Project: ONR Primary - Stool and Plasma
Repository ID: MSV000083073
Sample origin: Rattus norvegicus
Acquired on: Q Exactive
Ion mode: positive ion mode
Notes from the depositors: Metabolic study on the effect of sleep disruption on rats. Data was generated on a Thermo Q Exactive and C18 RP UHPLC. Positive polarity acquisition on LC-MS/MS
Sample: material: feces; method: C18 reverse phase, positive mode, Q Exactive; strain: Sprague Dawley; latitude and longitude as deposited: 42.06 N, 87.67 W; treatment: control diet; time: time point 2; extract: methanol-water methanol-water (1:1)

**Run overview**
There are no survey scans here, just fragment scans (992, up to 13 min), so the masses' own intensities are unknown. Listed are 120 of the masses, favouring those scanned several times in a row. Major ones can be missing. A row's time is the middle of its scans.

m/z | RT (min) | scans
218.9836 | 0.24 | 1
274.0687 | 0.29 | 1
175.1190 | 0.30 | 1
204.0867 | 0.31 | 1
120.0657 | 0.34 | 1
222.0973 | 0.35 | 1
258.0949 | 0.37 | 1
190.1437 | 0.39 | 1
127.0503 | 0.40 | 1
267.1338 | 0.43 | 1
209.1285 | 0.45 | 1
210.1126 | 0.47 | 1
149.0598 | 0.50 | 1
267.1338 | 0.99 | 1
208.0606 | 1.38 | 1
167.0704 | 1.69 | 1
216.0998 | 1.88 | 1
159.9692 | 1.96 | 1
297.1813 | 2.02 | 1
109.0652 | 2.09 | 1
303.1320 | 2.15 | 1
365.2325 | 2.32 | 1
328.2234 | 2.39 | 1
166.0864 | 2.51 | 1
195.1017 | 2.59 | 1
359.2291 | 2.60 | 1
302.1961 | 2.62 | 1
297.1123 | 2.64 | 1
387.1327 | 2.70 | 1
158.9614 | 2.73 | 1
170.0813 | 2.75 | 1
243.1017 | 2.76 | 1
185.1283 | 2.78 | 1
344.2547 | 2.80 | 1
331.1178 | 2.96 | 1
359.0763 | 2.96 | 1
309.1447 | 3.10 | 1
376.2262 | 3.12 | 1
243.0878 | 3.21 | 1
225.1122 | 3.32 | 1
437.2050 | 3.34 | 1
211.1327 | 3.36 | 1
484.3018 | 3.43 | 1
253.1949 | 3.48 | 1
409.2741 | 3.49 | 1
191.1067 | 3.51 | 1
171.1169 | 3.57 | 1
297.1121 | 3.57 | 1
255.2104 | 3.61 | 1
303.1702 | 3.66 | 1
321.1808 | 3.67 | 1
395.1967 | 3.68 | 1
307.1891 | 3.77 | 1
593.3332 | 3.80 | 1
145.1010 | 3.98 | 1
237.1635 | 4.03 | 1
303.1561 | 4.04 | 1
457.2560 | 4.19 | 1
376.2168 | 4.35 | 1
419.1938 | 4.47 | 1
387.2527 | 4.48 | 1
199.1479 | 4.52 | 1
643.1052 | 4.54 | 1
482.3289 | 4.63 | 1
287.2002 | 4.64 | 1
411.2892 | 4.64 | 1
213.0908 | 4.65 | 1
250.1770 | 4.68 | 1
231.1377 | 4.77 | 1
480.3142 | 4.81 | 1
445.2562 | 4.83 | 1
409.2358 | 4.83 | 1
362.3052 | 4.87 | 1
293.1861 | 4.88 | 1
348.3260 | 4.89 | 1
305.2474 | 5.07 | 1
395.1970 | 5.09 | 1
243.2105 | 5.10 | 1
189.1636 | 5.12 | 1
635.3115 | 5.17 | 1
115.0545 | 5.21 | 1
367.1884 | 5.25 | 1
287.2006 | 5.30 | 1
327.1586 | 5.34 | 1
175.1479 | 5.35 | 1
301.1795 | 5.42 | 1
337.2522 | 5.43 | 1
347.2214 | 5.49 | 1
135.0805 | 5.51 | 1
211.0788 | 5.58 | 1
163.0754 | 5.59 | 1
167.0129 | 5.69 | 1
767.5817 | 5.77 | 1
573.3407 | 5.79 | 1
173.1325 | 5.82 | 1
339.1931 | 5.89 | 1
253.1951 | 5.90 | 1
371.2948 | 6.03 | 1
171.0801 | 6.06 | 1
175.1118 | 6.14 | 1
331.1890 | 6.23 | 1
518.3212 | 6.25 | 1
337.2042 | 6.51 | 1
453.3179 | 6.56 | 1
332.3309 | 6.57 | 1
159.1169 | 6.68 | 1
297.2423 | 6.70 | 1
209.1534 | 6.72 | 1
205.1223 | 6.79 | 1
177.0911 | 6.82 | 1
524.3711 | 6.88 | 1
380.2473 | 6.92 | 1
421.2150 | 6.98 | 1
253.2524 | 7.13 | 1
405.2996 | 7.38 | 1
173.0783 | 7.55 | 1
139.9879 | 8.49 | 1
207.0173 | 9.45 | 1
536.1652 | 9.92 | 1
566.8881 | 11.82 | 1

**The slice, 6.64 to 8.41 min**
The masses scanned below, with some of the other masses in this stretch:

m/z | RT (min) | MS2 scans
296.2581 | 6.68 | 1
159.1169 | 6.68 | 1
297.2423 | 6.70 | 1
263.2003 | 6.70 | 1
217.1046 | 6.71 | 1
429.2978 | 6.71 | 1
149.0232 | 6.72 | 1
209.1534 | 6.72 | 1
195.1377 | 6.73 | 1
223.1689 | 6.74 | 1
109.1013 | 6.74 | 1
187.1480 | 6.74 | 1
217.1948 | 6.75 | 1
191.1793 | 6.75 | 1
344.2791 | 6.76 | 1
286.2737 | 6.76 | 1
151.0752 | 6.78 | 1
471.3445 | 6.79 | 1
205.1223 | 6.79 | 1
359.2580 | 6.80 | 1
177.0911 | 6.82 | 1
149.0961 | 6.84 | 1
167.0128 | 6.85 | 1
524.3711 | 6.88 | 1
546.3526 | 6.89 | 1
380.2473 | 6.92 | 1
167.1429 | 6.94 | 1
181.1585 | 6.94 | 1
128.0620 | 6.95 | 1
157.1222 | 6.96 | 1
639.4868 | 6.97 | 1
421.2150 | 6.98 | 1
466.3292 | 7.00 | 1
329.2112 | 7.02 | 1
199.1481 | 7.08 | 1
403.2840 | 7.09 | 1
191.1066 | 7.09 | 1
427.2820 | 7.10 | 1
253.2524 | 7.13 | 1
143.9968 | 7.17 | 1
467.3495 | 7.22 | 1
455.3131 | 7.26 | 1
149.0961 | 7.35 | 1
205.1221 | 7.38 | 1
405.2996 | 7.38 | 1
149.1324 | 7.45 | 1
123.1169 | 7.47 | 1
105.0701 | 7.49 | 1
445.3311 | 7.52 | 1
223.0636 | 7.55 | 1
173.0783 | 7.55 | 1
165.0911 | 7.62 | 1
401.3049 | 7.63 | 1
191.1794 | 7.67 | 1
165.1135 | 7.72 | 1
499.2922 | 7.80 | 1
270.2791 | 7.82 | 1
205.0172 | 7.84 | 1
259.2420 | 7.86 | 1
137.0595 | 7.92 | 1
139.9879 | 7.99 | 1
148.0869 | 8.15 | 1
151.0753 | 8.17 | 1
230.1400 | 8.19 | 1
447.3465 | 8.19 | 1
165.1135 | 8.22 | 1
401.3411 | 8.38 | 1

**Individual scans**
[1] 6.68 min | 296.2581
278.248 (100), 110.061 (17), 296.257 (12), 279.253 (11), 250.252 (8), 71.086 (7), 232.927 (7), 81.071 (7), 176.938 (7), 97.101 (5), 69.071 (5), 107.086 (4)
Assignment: Likely formula C18H33NO2 ([M+H]+, ion C18H34NO2+).
Assigned peaks:
  296.257 precursor
  278.248 C18H32NO+ loss of H2O
  110.061 C6H8NO+ loss of C12H26O
  107.086 C8H11+ loss of C10H23NO2
  97.101 C7H13+ loss of C11H21NO2
  81.071 C6H9+
  71.086 C5H11+
  69.071 C5H9+

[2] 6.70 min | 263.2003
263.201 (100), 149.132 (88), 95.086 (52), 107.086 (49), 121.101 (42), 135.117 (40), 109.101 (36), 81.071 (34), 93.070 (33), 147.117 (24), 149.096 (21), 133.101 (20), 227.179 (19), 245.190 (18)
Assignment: Ion formula C17H27O2+; adduct and structure open.
Assigned peaks:
  263.201 precursor
  245.190 C17H25O+ loss of H2O
  227.179 C17H23+ loss of 2 H2O
  149.132 C11H17+ loss of C6H10O2
  149.096 C10H13O+ loss of C7H14O
  147.117 C11H15+ loss of C6H12O2
  135.117 C10H15+ loss of C7H12O2
  133.101 C10H13+ loss of C7H14O2
  121.101 C9H13+ loss of C8H14O2
  109.101 C8H13+ loss of C9H14O2
  107.086 C8H11+ loss of C9H16O2
  95.086 C7H11+ loss of C10H16O2
  93.070 C7H9+ loss of C10H18O2
  81.071 C6H9+ loss of C11H18O2

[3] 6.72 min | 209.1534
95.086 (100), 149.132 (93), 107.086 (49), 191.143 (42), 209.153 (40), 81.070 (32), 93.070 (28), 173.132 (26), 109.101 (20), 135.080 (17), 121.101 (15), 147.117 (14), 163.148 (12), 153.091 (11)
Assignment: Ion formula C13H21O2+; adduct and structure open.
Assigned peaks:
  209.153 precursor
  191.143 C13H19O+ loss of H2O
  173.132 C13H17+ loss of 2 H2O
  163.148 C12H19+ loss of CH2O2
  153.091 C9H13O2+ loss of C4H8
  149.132 C11H17+ loss of C2H4O2
  147.117 C11H15+ loss of C2H6O2
  135.080 C9H11O+ loss of C4H10O
  121.101 C9H13+ loss of C4H8O2
  109.101 C8H13+ loss of C5H8O2
  107.086 C8H11+ loss of C5H10O2
  95.086 C7H11+ loss of C6H10O2
  93.070 C7H9+ loss of C6H12O2
  81.070 C6H9+ loss of C7H12O2

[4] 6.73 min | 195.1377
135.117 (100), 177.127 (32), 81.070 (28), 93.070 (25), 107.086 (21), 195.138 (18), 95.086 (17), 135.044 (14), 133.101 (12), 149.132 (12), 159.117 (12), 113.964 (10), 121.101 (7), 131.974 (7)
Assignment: Ion formula C12H19O2+; adduct and structure open. Likely class: Lactones.
Assigned peaks:
  195.138 precursor
  177.127 C12H17O+ loss of H2O
  159.117 C12H15+ loss of 2 H2O
  149.132 C11H17+ loss of CH2O2
  135.117 C10H15+ loss of C2H4O2
  133.101 C10H13+ loss of C2H6O2
  121.101 C9H13+ loss of C3H6O2
  107.086 C8H11+ loss of C4H8O2
  95.086 C7H11+ loss of C5H8O2
  93.070 C7H9+ loss of C5H10O2
  81.070 C6H9+ loss of C6H10O2

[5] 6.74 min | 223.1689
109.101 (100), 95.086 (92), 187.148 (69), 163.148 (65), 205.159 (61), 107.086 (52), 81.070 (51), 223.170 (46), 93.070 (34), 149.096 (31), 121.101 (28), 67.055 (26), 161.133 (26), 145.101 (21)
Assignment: Ion formula C14H23O2+; adduct and structure open.
Assigned peaks:
  223.170 precursor
  205.159 C14H21O+ loss of H2O
  187.148 C14H19+ loss of 2 H2O
  163.148 C12H19+ loss of C2H4O2
  161.133 C12H17+ loss of C2H6O2
  149.096 C10H13O+ loss of C4H10O
  145.101 C11H13+
  121.101 C9H13+ loss of C5H10O2
  109.101 C8H13+ loss of C6H10O2
  107.086 C8H11+ loss of C6H12O2
  95.086 C7H11+ loss of C7H12O2
  93.070 C7H9+ loss of C7H14O2
  81.070 C6H9+ loss of C8H14O2
  67.055 C5H7+ loss of C9H16O2

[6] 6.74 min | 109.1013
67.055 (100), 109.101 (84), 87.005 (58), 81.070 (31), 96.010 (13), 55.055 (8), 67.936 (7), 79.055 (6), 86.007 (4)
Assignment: Ion formula C8H13+; adduct and structure open.
Assigned peaks:
  109.101 precursor
  81.070 C6H9+ loss of C2H4
  79.055 C6H7+ loss of C2H6
  67.055 C5H7+ loss of C3H6
  55.055 C4H7+ loss of C4H6

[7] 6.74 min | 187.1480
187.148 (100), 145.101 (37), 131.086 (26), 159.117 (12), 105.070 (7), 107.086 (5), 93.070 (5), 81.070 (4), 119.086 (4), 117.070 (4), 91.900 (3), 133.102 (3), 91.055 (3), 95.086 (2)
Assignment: Ion formula C14H19+; adduct and structure open.
Assigned peaks:
  187.148 precursor
  159.117 C12H15+ loss of C2H4
  145.101 C11H13+ loss of C3H6
  133.102 C10H13+ loss of C4H6
  131.086 C10H11+ loss of C4H8
  119.086 C9H11+ loss of C5H8
  117.070 C9H9+ loss of C5H10
  107.086 C8H11+ loss of C6H8
  105.070 C8H9+ loss of C6H10
  95.086 C7H11+ loss of C7H8
  93.070 C7H9+ loss of C7H10
  91.055 C7H7+ loss of C7H12
  81.070 C6H9+ loss of C8H10

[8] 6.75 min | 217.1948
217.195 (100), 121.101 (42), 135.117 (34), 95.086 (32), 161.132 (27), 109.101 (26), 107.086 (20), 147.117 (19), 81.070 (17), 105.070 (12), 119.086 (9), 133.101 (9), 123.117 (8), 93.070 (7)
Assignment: Ion formula C16H25+; adduct and structure open.
Assigned peaks:
  217.195 precursor
  161.132 C12H17+ loss of C4H8
  147.117 C11H15+ loss of C5H10
  135.117 C10H15+ loss of C6H10
  133.101 C10H13+ loss of C6H12
  123.117 C9H15+ loss of C7H10
  121.101 C9H13+ loss of C7H12
  119.086 C9H11+ loss of C7H14
  109.101 C8H13+ loss of C8H12
  107.086 C8H11+ loss of C8H14
  105.070 C8H9+ loss of C8H16
  95.086 C7H11+ loss of C9H14
  93.070 C7H9+ loss of C9H16
  81.070 C6H9+ loss of C10H16

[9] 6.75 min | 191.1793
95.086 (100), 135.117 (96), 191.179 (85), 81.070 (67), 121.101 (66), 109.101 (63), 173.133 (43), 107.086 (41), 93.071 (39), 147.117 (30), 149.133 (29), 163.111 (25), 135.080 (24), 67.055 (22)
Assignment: Ion formula C14H23+; adduct and structure open.
Assigned peaks:
  191.179 precursor
  149.133 C11H17+ loss of C3H6
  147.117 C11H15+ loss of C3H8
  135.117 C10H15+ loss of C4H8
  121.101 C9H13+ loss of C5H10
  109.101 C8H13+ loss of C6H10
  107.086 C8H11+ loss of C6H12
  95.086 C7H11+ loss of C7H12
  93.071 C7H9+ loss of C7H14
  81.070 C6H9+ loss of C8H14
  67.055 C5H7+ loss of C9H16

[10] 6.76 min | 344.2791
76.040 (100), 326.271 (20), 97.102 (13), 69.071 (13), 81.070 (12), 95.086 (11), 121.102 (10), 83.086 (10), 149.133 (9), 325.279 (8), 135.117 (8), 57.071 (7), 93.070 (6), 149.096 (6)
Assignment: Ion formula C19H38NO4+; adduct and structure open.
Assigned peaks:
  149.133 C11H17+
  149.096 C10H13O+
  135.117 C10H15+
  121.102 C9H13+
  97.102 C7H13+
  95.086 C7H11+
  93.070 C7H9+
  83.086 C6H11+
  81.070 C6H9+
  76.040 C2H6NO2+
  69.071 C5H9+
  57.071 C4H9+

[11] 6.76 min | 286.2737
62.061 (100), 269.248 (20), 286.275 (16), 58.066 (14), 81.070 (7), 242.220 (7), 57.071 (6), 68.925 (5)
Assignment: Lipid: NAE 15:0 (C17H35NO2, [M+H]+).
Assigned peaks:
  286.275 precursor
  269.248 C17H33O2+ loss of NH3
  81.070 C6H9+
  62.061 C2H8NO+
  58.066 C3H8N+
  57.071 C4H9+

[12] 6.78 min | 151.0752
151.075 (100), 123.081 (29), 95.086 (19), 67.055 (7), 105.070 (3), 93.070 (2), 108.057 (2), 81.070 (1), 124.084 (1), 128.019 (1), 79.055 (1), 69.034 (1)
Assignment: Ion formula C9H11O2+; adduct and structure open.
Assigned peaks:
  151.075 precursor
  123.081 C8H11O+ loss of CO
  105.070 C8H9+ loss of CH2O2
  95.086 C7H11+ loss of C2O2
  93.070 C7H9+ loss of C2H2O2
  81.070 C6H9+ loss of C3H2O2
  79.055 C6H7+ loss of C3H4O2
  69.034 C4H5O+ loss of C5H6O
  67.055 C5H7+ loss of C4H4O2

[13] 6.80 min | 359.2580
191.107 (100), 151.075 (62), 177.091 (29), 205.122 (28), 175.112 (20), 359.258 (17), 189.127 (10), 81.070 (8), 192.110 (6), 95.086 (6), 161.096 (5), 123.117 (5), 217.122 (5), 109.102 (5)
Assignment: Ion formula C23H35O3+; adduct and structure open.
Assigned peaks:
  359.258 precursor
  217.122 C14H17O2+ loss of C9H18O
  205.122 C13H17O2+ loss of C10H18O
  191.107 C12H15O2+ loss of C11H20O
  189.127 C13H17O+ loss of C10H18O2
  177.091 C11H13O2+ loss of C12H22O
  175.112 C12H15O+ loss of C11H20O2
  161.096 C11H13O+ loss of C12H22O2
  151.075 C9H11O2+
  123.117 C9H15+
  109.102 C8H13+
  95.086 C7H11+
  81.070 C6H9+

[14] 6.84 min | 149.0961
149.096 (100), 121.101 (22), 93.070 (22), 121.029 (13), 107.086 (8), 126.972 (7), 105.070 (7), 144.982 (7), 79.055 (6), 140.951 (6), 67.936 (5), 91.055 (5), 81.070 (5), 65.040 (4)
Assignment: Ion formula C10H13O+; adduct and structure open.
Assigned peaks:
  149.096 precursor
  121.101 C9H13+ loss of CO
  107.086 C8H11+ loss of C2H2O
  105.070 C8H9+ loss of C2H4O
  93.070 C7H9+ loss of C3H4O
  91.055 C7H7+ loss of C3H6O
  81.070 C6H9+ loss of C4H4O
  79.055 C6H7+ loss of C4H6O
  65.040 C5H5+ loss of C5H8O

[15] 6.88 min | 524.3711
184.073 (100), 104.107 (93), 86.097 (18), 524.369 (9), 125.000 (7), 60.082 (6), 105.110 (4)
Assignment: Fragments are those of a lysophosphatidylcholine. Mass fits LPC 18:0, C26H54NO7P, as [M+H]+.
Assigned peaks:
  524.369 precursor
  184.073 C5H15NO4P+
  125.000 C2H6O4P+
  104.107 C5H14NO+
  86.097 C5H12N+
  60.082 C3H10N+

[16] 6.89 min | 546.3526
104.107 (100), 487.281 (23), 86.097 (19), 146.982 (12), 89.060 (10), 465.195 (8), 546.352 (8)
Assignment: Comes out with scan 15, and the two masses fit one molecule, C26H54NO7P, as [M+H]+ there and [M+Na]+ here. LPC 18:0, C26H54NO7P, [M+Na]+ (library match). Class: lysophosphatidylcholine.
Assigned peaks:
  546.352 precursor
  487.281 C23H45NaO7P+ loss of C3H9N
  146.982 C2H5NaO4P+
  104.107 C5H14NO+
  86.097 C5H12N+

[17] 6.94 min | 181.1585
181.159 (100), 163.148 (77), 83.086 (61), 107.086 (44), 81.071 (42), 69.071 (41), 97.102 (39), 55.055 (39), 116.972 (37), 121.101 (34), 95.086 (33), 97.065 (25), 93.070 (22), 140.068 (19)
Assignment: Ion formula C12H21O+; adduct and structure open.
Assigned peaks:
  181.159 precursor
  163.148 C12H19+ loss of H2O
  121.101 C9H13+ loss of C3H8O
  107.086 C8H11+ loss of C4H10O
  97.102 C7H13+ loss of C5H8O
  97.065 C6H9O+ loss of C6H12
  95.086 C7H11+ loss of C5H10O
  93.070 C7H9+ loss of C5H12O
  83.086 C6H11+ loss of C6H10O
  81.071 C6H9+ loss of C6H12O
  69.071 C5H9+ loss of C7H12O
  55.055 C4H7+ loss of C8H14O

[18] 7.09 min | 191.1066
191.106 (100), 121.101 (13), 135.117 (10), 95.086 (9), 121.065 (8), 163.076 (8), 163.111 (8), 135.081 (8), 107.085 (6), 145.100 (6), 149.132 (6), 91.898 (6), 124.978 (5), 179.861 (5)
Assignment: Ion formula C12H15O2+; adduct and structure open.
Assigned peaks:
  191.106 precursor
  163.111 C11H15O+ loss of CO
  163.076 C10H11O2+ loss of C2H4
  145.100 C11H13+ loss of CH2O2
  135.117 C10H15+ loss of C2O2
  135.081 C9H11O+ loss of C3H4O
  121.101 C9H13+ loss of C3H2O2
  121.065 C8H9O+ loss of C4H6O
  107.085 C8H11+ loss of C4H4O2
  95.086 C7H11+ loss of C5H4O2

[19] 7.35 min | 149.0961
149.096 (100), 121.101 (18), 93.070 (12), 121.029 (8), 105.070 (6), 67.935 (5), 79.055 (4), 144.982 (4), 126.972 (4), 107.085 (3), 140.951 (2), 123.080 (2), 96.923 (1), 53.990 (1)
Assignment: Ion formula C10H13O+; adduct and structure open.
Assigned peaks:
  149.096 precursor
  123.080 C8H11O+ loss of C2H2
  121.101 C9H13+ loss of CO
  107.085 C8H11+ loss of C2H2O
  105.070 C8H9+ loss of C2H4O
  93.070 C7H9+ loss of C3H4O
  79.055 C6H7+ loss of C4H6O

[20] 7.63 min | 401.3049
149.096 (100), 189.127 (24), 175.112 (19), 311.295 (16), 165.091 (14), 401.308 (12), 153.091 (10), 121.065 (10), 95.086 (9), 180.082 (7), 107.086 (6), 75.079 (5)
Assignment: Ion formula probably C26H41O3+.
Assigned peaks:
  401.308 precursor
  189.127 C13H17O+
  175.112 C12H15O+
  165.091 C10H13O2+
  153.091 C9H13O2+
  149.096 C10H13O+
  121.065 C8H9O+
  107.086 C8H11+
  95.086 C7H11+

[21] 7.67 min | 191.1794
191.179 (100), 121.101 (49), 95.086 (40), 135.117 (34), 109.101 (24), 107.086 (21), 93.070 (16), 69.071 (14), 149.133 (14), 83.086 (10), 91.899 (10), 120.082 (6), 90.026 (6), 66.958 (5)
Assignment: Level 4: C14H23+.
Assigned peaks:
  191.179 precursor
  149.133 C11H17+ loss of C3H6
  135.117 C10H15+ loss of C4H8
  121.101 C9H13+ loss of C5H10
  109.101 C8H13+ loss of C6H10
  107.086 C8H11+ loss of C6H12
  95.086 C7H11+ loss of C7H12
  93.070 C7H9+ loss of C7H14
  83.086 C6H11+ loss of C8H12
  69.071 C5H9+ loss of C9H14

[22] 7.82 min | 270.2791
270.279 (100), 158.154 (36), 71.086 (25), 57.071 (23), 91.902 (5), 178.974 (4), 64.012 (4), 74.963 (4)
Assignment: Likely formula C17H35NO ([M+H]+, ion C17H36NO+).
Assigned peaks:
  270.279 precursor
  158.154 C9H20NO+ loss of C8H16
  71.086 C5H11+ loss of C12H25NO
  57.071 C4H9+
Chance of each structure for C17H35NO [M+H]+:
  N,N-bis(2-ethylhexyl)formamide, CCCCC(CC)CN(C=O)CC(CC)CCCC, p=0.28
  N,N-dioctylformamide, CCCCCCCCN(C=O)CCCCCCCC, p=0.06
  N-octylnonanamide, CCCCCCCCNC(=O)CCCCCCCC, p=0.04
  other, p=0.62

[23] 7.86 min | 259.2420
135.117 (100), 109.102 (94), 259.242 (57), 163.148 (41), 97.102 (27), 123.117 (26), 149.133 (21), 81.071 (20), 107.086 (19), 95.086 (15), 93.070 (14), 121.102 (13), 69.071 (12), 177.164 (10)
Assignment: Ion formula C19H31+; adduct and structure open.
Assigned peaks:
  259.242 precursor
  177.164 C13H21+ loss of C6H10
  163.148 C12H19+ loss of C7H12
  149.133 C11H17+ loss of C8H14
  135.117 C10H15+ loss of C9H16
  123.117 C9H15+ loss of C10H16
  121.102 C9H13+ loss of C10H18
  109.102 C8H13+ loss of C11H18
  107.086 C8H11+ loss of C11H20
  97.102 C7H13+ loss of C12H18
  95.086 C7H11+ loss of C12H20
  93.070 C7H9+ loss of C12H22
  81.071 C6H9+ loss of C13H22
  69.071 C5H9+ loss of C14H22

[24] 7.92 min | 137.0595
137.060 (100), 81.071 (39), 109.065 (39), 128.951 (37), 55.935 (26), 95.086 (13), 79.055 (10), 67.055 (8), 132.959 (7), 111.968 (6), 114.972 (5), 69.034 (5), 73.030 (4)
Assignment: Ion formula C8H9O2+; adduct and structure open.
Assigned peaks:
  137.060 precursor
  109.065 C7H9O+ loss of CO
  81.071 C6H9+ loss of C2O2
  79.055 C6H7+ loss of C2H2O2
  69.034 C4H5O+ loss of C4H4O
  67.055 C5H7+ loss of C3H2O2

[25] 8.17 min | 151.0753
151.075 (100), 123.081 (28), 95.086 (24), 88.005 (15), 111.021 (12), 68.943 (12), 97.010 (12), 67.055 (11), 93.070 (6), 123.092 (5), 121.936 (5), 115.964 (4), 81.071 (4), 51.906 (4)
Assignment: Ion formula C9H11O2+; adduct and structure open.
Assigned peaks:
  151.075 precursor
  123.081 C8H11O+ loss of CO
  95.086 C7H11+ loss of C2O2
  93.070 C7H9+ loss of C2H2O2
  81.071 C6H9+ loss of C3H2O2
  67.055 C5H7+ loss of C4H4O2

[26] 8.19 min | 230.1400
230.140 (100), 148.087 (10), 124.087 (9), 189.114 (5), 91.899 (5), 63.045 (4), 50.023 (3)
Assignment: Ion formula C12H16N5+; adduct and structure open.
Assigned peaks:
  230.140 precursor
  189.114 C10H13N4+ loss of C2H3N
  148.087 C8H10N3+ loss of C4H6N2
  124.087 C6H10N3+ loss of C6H6N2

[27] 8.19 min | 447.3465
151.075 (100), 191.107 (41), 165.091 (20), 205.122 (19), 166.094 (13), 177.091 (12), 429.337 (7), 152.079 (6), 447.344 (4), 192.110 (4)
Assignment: Ion formula C28H47O4+; adduct and structure open. Likely class: Prenol lipids.
Assigned peaks:
  447.344 precursor
  429.337 C28H45O3+ loss of H2O
  205.122 C13H17O2+
  191.107 C12H15O2+
  177.091 C11H13O2+
  165.091 C10H13O2+
  151.075 C9H11O2+

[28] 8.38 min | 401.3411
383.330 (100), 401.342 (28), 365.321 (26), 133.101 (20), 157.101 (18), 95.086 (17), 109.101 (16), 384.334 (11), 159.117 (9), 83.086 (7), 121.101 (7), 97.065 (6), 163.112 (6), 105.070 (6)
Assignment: Ion formula C27H45O2+; adduct and structure open.
Assigned peaks:
  401.342 precursor
  383.330 C27H43O+ loss of H2O
  365.321 C27H41+ loss of 2 H2O
  163.112 C11H15O+
  159.117 C12H15+
  157.101 C12H13+
  133.101 C10H13+
  121.101 C9H13+
  109.101 C8H13+
  105.070 C8H9+
  97.065 C6H9O+
  95.086 C7H11+
  83.086 C6H11+

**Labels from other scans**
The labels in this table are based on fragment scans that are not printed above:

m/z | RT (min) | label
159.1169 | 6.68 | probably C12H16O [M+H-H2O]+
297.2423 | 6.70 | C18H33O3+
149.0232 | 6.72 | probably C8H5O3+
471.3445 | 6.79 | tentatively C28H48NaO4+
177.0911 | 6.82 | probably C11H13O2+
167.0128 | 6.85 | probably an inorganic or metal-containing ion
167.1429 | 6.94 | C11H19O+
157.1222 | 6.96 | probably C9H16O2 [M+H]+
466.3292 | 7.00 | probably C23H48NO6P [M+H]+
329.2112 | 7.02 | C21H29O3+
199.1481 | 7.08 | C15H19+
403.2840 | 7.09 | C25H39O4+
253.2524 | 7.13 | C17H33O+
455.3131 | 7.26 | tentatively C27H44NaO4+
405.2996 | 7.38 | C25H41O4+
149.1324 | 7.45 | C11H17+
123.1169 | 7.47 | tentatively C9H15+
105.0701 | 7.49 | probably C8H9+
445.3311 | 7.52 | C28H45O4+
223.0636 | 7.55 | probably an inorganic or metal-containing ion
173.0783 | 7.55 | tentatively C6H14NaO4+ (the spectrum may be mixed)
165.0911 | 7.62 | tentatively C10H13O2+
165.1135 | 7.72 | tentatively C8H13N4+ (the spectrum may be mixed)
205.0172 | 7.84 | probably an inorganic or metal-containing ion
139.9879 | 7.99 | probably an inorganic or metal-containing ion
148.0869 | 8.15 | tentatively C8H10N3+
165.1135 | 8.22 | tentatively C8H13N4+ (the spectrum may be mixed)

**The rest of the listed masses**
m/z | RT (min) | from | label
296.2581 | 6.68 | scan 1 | probably C18H33NO2 [M+H]+
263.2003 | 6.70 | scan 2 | C17H27O2+
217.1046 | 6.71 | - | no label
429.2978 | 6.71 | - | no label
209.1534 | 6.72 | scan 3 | C13H21O2+
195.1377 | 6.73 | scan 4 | C12H19O2+
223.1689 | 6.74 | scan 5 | C14H23O2+
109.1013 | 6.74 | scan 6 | C8H13+
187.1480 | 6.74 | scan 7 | C14H19+
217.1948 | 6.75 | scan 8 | C16H25+
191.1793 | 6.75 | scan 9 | C14H23+
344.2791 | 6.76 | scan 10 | C19H38NO4+
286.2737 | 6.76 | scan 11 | NAE 15:0, C17H35NO2 [M+H]+
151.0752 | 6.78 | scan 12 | C9H11O2+
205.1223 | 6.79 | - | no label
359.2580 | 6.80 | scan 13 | C23H35O3+
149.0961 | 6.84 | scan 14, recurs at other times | C10H13O+ (perhaps background, or a peak's tail)
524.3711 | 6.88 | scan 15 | LPC 18:0, C26H54NO7P [M+H]+
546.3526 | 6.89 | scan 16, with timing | probably [M+Na]+ of the molecule that gives 524.3711 (LPC 18:0)
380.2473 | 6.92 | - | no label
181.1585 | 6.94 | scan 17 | C12H21O+
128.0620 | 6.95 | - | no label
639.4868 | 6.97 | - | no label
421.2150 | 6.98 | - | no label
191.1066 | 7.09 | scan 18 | C12H15O2+
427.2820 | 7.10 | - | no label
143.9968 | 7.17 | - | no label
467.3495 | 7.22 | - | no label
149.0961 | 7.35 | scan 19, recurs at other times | C10H13O+ (perhaps background, or a peak's tail)
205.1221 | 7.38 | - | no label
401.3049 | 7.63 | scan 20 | tentatively C26H41O3+
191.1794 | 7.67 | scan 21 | C14H23+
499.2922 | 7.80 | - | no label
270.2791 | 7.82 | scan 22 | probably C17H35NO [M+H]+
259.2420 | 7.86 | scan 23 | C19H31+
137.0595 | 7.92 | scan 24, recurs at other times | C8H9O2+ (perhaps background, or a peak's tail)
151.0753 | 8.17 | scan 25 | C9H11O2+
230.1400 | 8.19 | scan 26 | C12H16N5+
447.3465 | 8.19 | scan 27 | C28H47O4+
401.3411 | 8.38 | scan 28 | C27H45O2+

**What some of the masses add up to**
- At 6.88 min, 2 masses probably come from one molecule, LPC 18:0 (C26H54NO7P): 524.3711 [M+H]+ and 546.3526 [M+Na]+.